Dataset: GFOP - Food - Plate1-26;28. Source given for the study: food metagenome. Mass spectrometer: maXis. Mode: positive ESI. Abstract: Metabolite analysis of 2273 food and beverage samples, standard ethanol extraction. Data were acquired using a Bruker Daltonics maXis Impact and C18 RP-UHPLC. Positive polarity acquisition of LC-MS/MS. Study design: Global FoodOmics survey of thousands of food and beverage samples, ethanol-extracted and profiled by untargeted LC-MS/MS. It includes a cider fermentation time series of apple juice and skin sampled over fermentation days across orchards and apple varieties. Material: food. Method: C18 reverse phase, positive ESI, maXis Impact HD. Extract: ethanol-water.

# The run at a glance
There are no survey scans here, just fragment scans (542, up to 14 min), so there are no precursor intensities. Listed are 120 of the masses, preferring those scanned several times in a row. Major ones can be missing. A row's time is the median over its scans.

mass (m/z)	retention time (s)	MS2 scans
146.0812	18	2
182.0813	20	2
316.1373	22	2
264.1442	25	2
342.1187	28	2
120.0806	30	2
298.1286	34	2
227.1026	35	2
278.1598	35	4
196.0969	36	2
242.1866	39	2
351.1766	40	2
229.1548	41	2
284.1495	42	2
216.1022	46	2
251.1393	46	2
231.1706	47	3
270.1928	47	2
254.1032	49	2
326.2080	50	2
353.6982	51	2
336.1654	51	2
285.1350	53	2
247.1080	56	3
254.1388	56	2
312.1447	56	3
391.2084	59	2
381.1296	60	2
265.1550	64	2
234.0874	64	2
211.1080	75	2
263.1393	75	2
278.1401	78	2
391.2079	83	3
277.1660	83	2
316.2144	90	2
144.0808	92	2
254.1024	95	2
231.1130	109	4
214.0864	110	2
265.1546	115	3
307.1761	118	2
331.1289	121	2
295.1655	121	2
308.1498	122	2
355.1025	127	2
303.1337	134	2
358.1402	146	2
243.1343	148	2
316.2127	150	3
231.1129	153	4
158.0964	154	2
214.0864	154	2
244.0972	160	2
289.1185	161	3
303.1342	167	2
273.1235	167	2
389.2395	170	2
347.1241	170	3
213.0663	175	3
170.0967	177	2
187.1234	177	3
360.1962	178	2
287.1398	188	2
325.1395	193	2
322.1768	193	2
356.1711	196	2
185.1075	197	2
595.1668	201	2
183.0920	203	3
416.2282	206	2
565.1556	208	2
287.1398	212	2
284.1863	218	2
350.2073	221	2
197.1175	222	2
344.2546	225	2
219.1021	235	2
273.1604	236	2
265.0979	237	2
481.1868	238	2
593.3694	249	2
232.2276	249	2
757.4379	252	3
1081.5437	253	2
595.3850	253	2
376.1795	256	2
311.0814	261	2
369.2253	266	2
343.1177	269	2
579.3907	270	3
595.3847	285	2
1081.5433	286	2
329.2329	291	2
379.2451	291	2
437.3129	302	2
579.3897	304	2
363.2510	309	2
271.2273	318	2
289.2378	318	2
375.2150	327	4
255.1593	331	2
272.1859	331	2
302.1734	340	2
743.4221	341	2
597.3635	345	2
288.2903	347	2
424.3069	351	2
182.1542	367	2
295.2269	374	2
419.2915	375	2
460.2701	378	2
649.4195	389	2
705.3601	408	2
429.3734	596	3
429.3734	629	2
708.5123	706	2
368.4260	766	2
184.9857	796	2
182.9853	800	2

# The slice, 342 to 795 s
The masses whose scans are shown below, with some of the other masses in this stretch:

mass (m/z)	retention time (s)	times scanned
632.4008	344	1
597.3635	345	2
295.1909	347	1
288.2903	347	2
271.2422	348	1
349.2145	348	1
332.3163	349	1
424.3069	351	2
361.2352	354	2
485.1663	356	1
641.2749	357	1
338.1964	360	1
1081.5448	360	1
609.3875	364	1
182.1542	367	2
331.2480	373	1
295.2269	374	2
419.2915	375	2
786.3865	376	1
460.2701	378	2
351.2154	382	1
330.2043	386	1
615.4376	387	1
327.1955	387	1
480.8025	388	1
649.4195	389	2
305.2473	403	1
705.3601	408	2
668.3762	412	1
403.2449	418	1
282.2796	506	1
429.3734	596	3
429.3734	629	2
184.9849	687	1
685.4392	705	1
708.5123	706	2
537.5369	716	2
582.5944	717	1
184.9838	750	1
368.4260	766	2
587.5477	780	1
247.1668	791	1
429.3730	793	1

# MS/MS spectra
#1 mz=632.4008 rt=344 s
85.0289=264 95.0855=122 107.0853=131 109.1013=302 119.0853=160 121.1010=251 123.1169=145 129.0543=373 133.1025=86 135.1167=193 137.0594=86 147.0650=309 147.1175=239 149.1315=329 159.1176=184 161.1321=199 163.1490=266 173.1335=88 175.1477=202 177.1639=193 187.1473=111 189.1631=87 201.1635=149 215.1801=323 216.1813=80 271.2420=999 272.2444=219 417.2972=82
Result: C32H58NO11+; most likely C32H54O11 as [M+NH4]+. No structure assigned. (p = 0.99).
Peak formulas, by exact mass: 85.0289 C4H5O2+ | 95.0855 C7H11+ | 107.0853 C8H11+ | 109.1013 C8H13+ | 119.0853 C9H11+ | 121.1010 C9H13+ | 123.1169 C9H15+ | 129.0543 C6H9O3+ | 135.1167 C10H15+ | 147.0650 C6H11O4+ | 147.1175 C11H15+ | 159.1176 C12H15+ | 161.1321 C12H17+ | 163.1490 C12H19+ | 173.1335 C13H17+ | 175.1477 C13H19+ | 177.1639 C13H21+ | 187.1473 C14H19+ | 189.1631 C14H21+ | 201.1635 C15H21+ | 215.1801 C16H23+ | 271.2420 C20H31+
Chance of each structure for C32H54O11 [M+NH4]+: C=CC(C)(CCC=C(C)CCC=C(C)CCC=C(C)COC1OC(C)C(O)C(O)C1O)OC1OC(CO)C(O)C(O)C1O (in silico), p=0.09 | C=CC(C)(CCC=C(C)CCC=C(C)CCC=C(C)COC1OC(CO)C(O)C(O)C1O)OC1OC(C)C(O)C(O)C1O (in silico), p=0.04 | C=CC(C)(CCC=C(C)CCC=C(C)CCC=C(C)CO)OC1OC(CO)C(OC2OC(C)C(O)C(O)C2O)C(O)C1O, p=0.04 | none of these, p=0.83

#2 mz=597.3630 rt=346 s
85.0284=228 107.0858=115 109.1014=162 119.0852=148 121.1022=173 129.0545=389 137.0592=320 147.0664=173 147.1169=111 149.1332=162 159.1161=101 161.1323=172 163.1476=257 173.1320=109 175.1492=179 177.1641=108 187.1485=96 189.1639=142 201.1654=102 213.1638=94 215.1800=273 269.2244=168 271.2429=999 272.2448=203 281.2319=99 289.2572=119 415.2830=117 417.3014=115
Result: Elutes with scan 1, and together they fit one molecule, C32H54O11, as [M+NH4]+ there and [M+H-H2O]+ here. The ion is then C32H53O10+.
Peak formulas, by exact mass: 85.0284 C4H5O2+ | 107.0858 C8H11+ | 109.1014 C8H13+ | 119.0852 C9H11+ | 121.1022 C9H13+ | 129.0545 C6H9O3+ | 147.1169 C11H15+ | 149.1332 C11H17+ | 159.1161 C12H15+ | 161.1323 C12H17+ | 163.1476 C12H19+ | 173.1320 C13H17+ | 175.1492 C13H19+ | 177.1641 C13H21+ | 187.1485 C14H19+ | 189.1639 C14H21+ | 213.1638 C16H21+ | 215.1800 C16H23+ | 271.2429 C20H31+ | 415.2830 C26H39O4+ loss of C6H14O6 | 417.3014 C26H41O4+ loss of C6H12O6

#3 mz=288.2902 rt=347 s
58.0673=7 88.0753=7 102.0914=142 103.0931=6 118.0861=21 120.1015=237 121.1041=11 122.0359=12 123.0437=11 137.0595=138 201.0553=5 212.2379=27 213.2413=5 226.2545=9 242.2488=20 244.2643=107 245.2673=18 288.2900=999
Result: Tentatively dodecyl-bis(2-hydroxyethyl)-methylazanium, CCCCCCCCCCCC[N+](C)(CCO)CCO or a related isomer (C17H38NO2, [M]+). (p = 0.53). Likely class: Organonitrogen compounds.
Peak formulas, by exact mass: 102.0914 C5H12NO+ loss of C12H26O | 118.0861 C5H12NO2+ loss of C12H26 | 120.1015 C5H14NO2+ loss of C12H24 | 212.2379 C14H30N+ loss of C3H8O2 | 242.2488 C15H32NO+ loss of C2H6O | 244.2643 C15H34NO+ loss of C2H4O | 288.2900 C17H38NO2+ (precursor)

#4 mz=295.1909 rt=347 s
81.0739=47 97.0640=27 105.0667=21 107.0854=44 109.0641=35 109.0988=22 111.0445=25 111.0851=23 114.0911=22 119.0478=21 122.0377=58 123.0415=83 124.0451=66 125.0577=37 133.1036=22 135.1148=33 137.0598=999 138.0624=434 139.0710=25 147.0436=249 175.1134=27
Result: C17H27O4+; most likely C17H26O4 as [M+H]+. No structure assigned. This scan alone may not settle the call. (p = 0.93).
Peak formulas, by exact mass: 107.0854 C8H11+ loss of C9H16O4 | 147.0436 C9H7O2+
Chance of each structure for C17H26O4 [M+H]+: 6-Gingerol, CCCCCC(O)CC(=O)CCc1ccc(O)c(OC)c1, p=0.18 | none of these, p=0.82

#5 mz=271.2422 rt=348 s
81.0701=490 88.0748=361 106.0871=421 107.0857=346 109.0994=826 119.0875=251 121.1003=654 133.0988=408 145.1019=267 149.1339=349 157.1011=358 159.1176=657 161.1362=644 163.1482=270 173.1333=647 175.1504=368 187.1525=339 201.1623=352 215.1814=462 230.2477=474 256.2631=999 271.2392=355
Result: Ion formula probably C20H31+. Another ion of the same compound would help confirm this.

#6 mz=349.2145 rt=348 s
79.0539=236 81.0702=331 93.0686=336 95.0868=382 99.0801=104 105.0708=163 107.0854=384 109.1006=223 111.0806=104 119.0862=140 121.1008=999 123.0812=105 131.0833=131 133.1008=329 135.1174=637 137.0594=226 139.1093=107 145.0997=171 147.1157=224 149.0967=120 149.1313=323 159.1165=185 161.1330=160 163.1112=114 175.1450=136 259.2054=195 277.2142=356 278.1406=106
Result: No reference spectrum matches. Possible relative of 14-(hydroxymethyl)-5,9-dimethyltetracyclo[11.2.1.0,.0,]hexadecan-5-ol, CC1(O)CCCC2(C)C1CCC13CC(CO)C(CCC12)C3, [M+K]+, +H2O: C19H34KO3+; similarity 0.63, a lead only. Ranked ion formulas (unconfirmed): C17H34O5P+, score 0.37. Small ions: 161.1330 C12H17+, 159.1165 C12H15+, 149.0967 C10H13O+, 135.1174 C10H15+, 133.1008 C10H13+, 123.0812 C8H11O+, 121.1008 C9H13+, 119.0862 C9H11+, 111.0806 C7H11O+, 109.1006 C8H13+, 107.0854 C8H11+, 81.0702 C6H9+, 79.0539 C6H7+.

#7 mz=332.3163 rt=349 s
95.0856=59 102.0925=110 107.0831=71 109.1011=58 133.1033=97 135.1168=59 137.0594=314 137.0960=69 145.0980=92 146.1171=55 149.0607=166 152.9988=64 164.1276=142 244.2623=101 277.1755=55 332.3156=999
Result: Ion formula probably C19H42NO3+.

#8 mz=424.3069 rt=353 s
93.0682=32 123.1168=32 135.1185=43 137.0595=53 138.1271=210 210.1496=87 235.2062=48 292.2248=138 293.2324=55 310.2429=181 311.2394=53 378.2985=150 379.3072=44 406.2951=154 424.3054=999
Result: C24H42NO5+; most likely C24H41NO5 as [M+H]+. No structure assigned. (p = 0.81).
Peak formulas, by exact mass: 123.1168 C9H15+ | 138.1271 C9H16N+ | 210.1496 C12H20NO2+ | 235.2062 C16H27O+ loss of C8H15NO4 | 293.2324 C15H33O5+ loss of C9H9N | 379.3072 C23H41NO3+• | 406.2951 C24H40NO4+ loss of H2O | 424.3054 C24H42NO5+ (precursor)

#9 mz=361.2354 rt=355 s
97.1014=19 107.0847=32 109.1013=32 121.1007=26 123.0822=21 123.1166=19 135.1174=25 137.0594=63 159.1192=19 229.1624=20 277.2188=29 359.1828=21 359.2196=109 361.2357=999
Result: Ion formula probably C20H34NaO4+.

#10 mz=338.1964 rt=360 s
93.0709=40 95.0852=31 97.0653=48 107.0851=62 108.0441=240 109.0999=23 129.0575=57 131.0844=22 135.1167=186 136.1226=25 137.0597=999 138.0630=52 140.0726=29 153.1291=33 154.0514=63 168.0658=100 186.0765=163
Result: C18H28NO5+; most likely C18H27NO5 as [M+H]+. No structure assigned. (p = 0.81).
Peak formulas, by exact mass: 97.0653 C6H9O+ | 107.0851 C8H11+ | 108.0441 C6H6NO+ | 135.1167 C10H15+ | 168.0658 C8H10NO3+ loss of C10H18O2 | 186.0765 C8H12NO4+ loss of C10H16O

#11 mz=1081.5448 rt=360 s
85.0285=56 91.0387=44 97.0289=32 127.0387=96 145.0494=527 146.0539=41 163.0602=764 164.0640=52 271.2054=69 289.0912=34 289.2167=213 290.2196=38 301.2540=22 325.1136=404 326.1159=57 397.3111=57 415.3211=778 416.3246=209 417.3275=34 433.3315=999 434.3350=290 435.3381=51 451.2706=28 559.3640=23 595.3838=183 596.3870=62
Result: The ion is C51H85O24+. (p = 0.99).
Peak formulas, by exact mass: 85.0285 C4H5O2+ | 91.0387 C3H7O3+ | 127.0387 C6H7O3+ | 145.0494 C6H9O4+ | 163.0602 C6H11O5+ | 271.2054 C19H27O+ | 289.2167 C19H29O2+ | 325.1136 C12H21O10+ | 397.3111 C27H41O2+ | 415.3211 C27H43O3+ | 433.3315 C27H45O4+ | 595.3838 C33H55O9+

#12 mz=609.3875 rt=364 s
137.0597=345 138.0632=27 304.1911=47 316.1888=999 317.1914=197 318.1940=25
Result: Ion formula probably C34H54N2NaO6+. Another ion of the same compound would help confirm this. (p = 0.79).
Peak formulas, by exact mass: 304.1911 C18H26NO3+ | 316.1888 C17H27NNaO3+

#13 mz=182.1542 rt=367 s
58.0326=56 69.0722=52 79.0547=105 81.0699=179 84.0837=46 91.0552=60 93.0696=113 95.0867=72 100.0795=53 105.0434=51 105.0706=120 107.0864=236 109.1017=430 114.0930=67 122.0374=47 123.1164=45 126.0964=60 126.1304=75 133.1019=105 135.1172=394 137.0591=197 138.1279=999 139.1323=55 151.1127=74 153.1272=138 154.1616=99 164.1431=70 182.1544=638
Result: The ion is C11H20NO+. (p = 0.99).
Peak formulas, by exact mass: 79.0547 C6H7+ loss of C5H13NO | 81.0699 C6H9+ loss of C5H11NO | 91.0552 C7H7+ | 93.0696 C7H9+ loss of C4H11NO | 105.0706 C8H9+ | 107.0864 C8H11+ loss of C3H9NO | 109.1017 C8H13+ loss of C3H7NO | 123.1164 C9H15+ loss of C2H5NO | 133.1019 C10H13+ | 135.1172 C10H15+ loss of CH5NO | 138.1279 C9H16N+ loss of C2H4O | 151.1127 C10H15O+ loss of CH5N | 153.1272 C10H17O+ loss of CH3N | 164.1431 C11H18N+ loss of H2O | 182.1544 C11H20NO+ (precursor)

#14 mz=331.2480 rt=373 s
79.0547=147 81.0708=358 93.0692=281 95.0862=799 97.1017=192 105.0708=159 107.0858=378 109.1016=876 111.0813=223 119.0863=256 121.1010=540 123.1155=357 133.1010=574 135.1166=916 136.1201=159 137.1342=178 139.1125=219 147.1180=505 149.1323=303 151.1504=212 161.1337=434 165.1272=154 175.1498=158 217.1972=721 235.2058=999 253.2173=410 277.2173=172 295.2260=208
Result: C18H35O5+; most likely C18H34O5 as [M+H]+. No structure assigned. (p = 0.97).
Peak formulas, by exact mass: 79.0547 C6H7+ | 81.0708 C6H9+ | 93.0692 C7H9+ | 95.0862 C7H11+ | 97.1017 C7H13+ | 105.0708 C8H9+ | 107.0858 C8H11+ | 109.1016 C8H13+ | 111.0813 C7H11O+ | 119.0863 C9H11+ | 121.1010 C9H13+ | 133.1010 C10H13+ | 135.1166 C10H15+ | 139.1125 C9H15O+ loss of C9H20O4 | 149.1323 C11H17+ | 165.1272 C11H17O+ | 235.2058 C16H27O+ | 253.2173 C16H29O2+ loss of C2H6O3 | 277.2173 C18H29O2+ loss of 3 H2O | 295.2260 C18H31O3+ loss of 2 H2O

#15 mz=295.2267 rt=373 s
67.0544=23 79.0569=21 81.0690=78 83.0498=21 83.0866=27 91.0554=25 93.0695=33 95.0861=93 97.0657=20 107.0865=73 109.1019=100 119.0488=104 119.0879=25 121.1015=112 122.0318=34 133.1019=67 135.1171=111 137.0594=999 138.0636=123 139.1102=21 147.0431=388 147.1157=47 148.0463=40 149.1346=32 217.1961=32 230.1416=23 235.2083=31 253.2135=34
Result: C18H31O3+; most likely C18H30O3 as [M+H]+. No structure assigned. (p = 0.84).
Peak formulas, by exact mass: 81.0690 C6H9+ | 95.0861 C7H11+ | 107.0865 C8H11+ loss of C10H20O3 | 109.1019 C8H13+ loss of C10H18O3 | 119.0488 C8H7O+ | 121.1015 C9H13+ loss of C9H18O3 | 133.1019 C10H13+ loss of C8H18O3 | 135.1171 C10H15+ loss of C8H16O3

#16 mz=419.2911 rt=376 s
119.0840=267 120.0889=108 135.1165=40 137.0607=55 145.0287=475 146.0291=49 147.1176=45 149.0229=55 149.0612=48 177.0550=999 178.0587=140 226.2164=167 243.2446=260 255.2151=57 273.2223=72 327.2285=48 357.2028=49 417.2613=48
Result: C24H39N2O4+; most likely C24H38N2O4 as [M+H]+. No structure assigned. (p = 0.81).
Peak formulas, by exact mass: 135.1165 C10H15+ | 145.0287 C9H5O2+ | 147.1176 C11H15+ | 149.0229 C8H5O3+ | 177.0550 C10H9O3+ | 226.2164 C14H28NO+ loss of C10H11NO3 | 273.2223 C19H29O+ loss of C5H10N2O3 | 327.2285 C17H31N2O4+ loss of C7H8

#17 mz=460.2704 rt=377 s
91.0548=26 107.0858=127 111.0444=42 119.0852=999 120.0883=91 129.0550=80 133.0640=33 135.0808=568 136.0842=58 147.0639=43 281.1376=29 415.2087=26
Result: Ion formula probably C26H38NO6+. This scan alone may not settle the call. (p = 0.70).
Peak formulas, by exact mass: 107.0858 C8H11+ | 111.0444 C6H7O2+ | 119.0852 C9H11+ | 129.0550 C6H9O3+ | 135.0808 C9H11O+

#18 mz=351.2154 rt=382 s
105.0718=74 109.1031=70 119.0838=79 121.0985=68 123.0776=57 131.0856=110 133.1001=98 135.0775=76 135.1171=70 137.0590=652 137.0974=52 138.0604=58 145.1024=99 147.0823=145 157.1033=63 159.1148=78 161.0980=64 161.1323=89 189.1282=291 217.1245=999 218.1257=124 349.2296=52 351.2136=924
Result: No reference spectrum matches. No formula scored well. Small ions: 161.1323 C12H17+, 135.1171 C10H15+, 131.0856 C10H11+.

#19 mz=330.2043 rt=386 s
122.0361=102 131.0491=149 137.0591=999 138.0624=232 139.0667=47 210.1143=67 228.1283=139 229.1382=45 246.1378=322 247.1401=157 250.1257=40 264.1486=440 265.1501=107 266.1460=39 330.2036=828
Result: [M+Na]+ of C18H29NO3; best candidate, uncertain: Dihydrocapsaicin, COc1cc(CNC(=O)CCCCCCC(C)C)ccc1O. (p = 0.59). Likely class: Phenols.
Peak formulas, by exact mass: 122.0361 C7H6O2+• | 131.0491 C9H7O+ | 330.2036 C18H29NNaO3+ (precursor)
Chance of each structure for C18H29NO3 [M+Na]+: Dihydrocapsaicin, COc1cc(CNC(=O)CCCCCCC(C)C)ccc1O, p=0.59 | n-vanillyldecanamide, CCCCCCCCCC(=O)NCc1ccc(O)c(OC)c1, p=0.13 | N-[(4-hydroxy-3-methoxyphenyl)methyl]-7-methylnonanamide, CCC(C)CCCCCC(=O)NCc1ccc(O)c(OC)c1, p=0.04 | none of these, p=0.24

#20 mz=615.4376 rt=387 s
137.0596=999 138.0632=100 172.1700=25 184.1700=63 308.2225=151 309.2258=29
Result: Elutes with scan 19, and the two masses fit one molecule, C18H29NO3, as [M+Na]+ there and [2M+H]+ here. That would make the ion C36H59N2O6+.
Peak formulas, by exact mass: 184.1700 C11H22NO+ | 308.2225 C18H30NO3+

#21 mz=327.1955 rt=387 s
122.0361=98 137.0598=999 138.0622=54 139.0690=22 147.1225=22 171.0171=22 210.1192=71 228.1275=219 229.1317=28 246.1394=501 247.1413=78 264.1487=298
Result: C21H27O3+; most likely C21H26O3 as [M+H]+. No structure assigned.

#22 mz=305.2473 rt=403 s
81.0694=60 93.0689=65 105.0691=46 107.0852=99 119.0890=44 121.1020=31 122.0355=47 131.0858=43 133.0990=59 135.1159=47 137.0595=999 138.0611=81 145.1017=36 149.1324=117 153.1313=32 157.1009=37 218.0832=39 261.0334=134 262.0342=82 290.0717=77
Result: C20H33O2+; most likely C20H32O2 as [M+H]+. No structure assigned. (p = 0.84).
Peak formulas, by exact mass: 81.0694 C6H9+ | 105.0691 C8H9+ | 107.0852 C8H11+ loss of C12H22O2 | 131.0858 C10H11+ loss of C10H22O2 | 149.1324 C11H17+ loss of C9H16O2

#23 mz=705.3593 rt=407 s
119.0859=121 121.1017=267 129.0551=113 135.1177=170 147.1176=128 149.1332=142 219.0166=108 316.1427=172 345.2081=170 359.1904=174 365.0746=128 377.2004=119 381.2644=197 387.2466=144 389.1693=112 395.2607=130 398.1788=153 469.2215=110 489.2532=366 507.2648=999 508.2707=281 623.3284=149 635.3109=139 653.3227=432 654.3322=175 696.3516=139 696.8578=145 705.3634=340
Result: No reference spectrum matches. No formula scored well. Small ions: 149.1332 C11H17+, 129.0551 C6H9O3+, 121.1017 C9H13+, 119.0859 C9H11+.

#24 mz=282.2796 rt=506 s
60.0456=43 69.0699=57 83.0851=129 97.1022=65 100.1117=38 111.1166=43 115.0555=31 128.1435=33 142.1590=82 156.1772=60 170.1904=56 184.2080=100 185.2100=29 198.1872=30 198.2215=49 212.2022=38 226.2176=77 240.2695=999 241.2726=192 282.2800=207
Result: The ion is C18H36NO+. (p = 1.00).
Peak formulas, by exact mass: 69.0699 C5H9+ | 83.0851 C6H11+ loss of C12H25NO | 97.1022 C7H13+ loss of C11H23NO | 111.1166 C8H15+ loss of C10H21NO | 142.1590 C9H20N+ loss of C9H16O | 170.1904 C11H24N+ loss of C7H12O | 198.2215 C13H28N+ loss of C5H8O | 226.2176 C14H28NO+ loss of C4H8 | 240.2695 C16H34N+ loss of C2H2O | 282.2800 C18H36NO+ (precursor)
Chance of each structure for C18H35NO [M+H]+: CCCCCCC=CCCCCCCCCNC(C)=O (in silico), p=0.16 | none of these, p=0.84

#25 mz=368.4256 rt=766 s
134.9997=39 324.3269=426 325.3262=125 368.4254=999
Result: Ion formula probably C25H54N+.

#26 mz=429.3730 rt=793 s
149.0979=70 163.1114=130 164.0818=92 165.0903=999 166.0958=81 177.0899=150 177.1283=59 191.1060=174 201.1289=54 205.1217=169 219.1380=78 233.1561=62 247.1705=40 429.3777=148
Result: The ion is C29H49O2+. (p = 0.98).
Peak formulas, by exact mass: 163.1114 C11H15O+ | 165.0903 C10H13O2+ | 177.1283 C12H17O+ | 191.1060 C12H15O2+ | 205.1217 C13H17O2+ | 219.1380 C14H19O2+ | 429.3777 C29H49O2+ (precursor)
Chance of each structure for C29H48O2 [M+H]+: Cc1c(C)c2c(c(C)c1O)CCC(C)(C=CCC(C)CCCC(C)CCCC(C)C)O2, p=0.26 | none of these, p=0.74

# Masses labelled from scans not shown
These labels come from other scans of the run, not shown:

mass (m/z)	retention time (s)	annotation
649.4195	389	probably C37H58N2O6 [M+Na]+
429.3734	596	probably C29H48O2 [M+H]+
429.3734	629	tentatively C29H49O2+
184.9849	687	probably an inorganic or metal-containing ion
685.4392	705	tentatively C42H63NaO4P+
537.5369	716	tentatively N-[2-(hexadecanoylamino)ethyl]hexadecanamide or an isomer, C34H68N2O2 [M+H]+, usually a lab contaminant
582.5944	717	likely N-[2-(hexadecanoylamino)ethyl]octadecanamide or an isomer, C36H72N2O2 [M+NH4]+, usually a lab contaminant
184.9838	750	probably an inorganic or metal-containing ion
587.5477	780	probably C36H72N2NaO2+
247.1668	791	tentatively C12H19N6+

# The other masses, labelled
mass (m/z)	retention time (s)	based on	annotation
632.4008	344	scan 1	probably C32H54O11 [M+NH4]+
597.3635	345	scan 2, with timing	probably [M+H-H2O]+ of the molecule that gives 632.4008 (C32H54O11)
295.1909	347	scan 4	probably C17H26O4 [M+H]+
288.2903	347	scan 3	tentatively dodecyl-bis(2-hydroxyethyl)-methylazanium or an isomer, C17H38NO2 [M]+, usually a lab contaminant
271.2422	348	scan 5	tentatively C20H31+
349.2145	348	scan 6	unlabelled
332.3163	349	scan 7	tentatively C19H42NO3+
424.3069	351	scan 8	probably C24H41NO5 [M+H]+
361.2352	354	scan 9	tentatively C20H34NaO4+
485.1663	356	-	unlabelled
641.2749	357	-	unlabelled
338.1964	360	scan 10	probably C18H27NO5 [M+H]+
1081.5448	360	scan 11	C51H85O24+
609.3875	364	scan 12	tentatively C34H54N2NaO6+
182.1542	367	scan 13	C11H20NO+
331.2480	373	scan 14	probably C18H34O5 [M+H]+
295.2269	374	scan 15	probably C18H30O3 [M+H]+
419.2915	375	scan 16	probably C24H38N2O4 [M+H]+
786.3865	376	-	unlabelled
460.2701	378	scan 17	tentatively C26H38NO6+
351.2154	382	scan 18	unlabelled
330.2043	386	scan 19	tentatively Dihydrocapsaicin, C18H29NO3 [M+Na]+
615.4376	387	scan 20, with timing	probably [2M+H]+ of the molecule that gives 330.2043 (tentatively Dihydrocapsaicin)
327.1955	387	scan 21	probably C21H26O3 [M+H]+
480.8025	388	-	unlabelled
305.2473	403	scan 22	probably C20H32O2 [M+H]+
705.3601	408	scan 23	unlabelled
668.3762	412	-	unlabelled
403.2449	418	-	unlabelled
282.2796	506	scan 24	C18H36NO+
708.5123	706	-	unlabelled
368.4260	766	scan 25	tentatively C25H54N+
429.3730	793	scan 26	C29H49O2+

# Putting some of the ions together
- At 344 s, 2 masses probably come from one molecule, C32H54O11: 632.4008 [M+NH4]+ and 597.3635 [M+H-H2O]+.
- At 386 s, 2 masses probably come from one molecule, tentatively Dihydrocapsaicin (C18H29NO3): 330.2043 [M+Na]+ and 615.4376 [2M+H]+.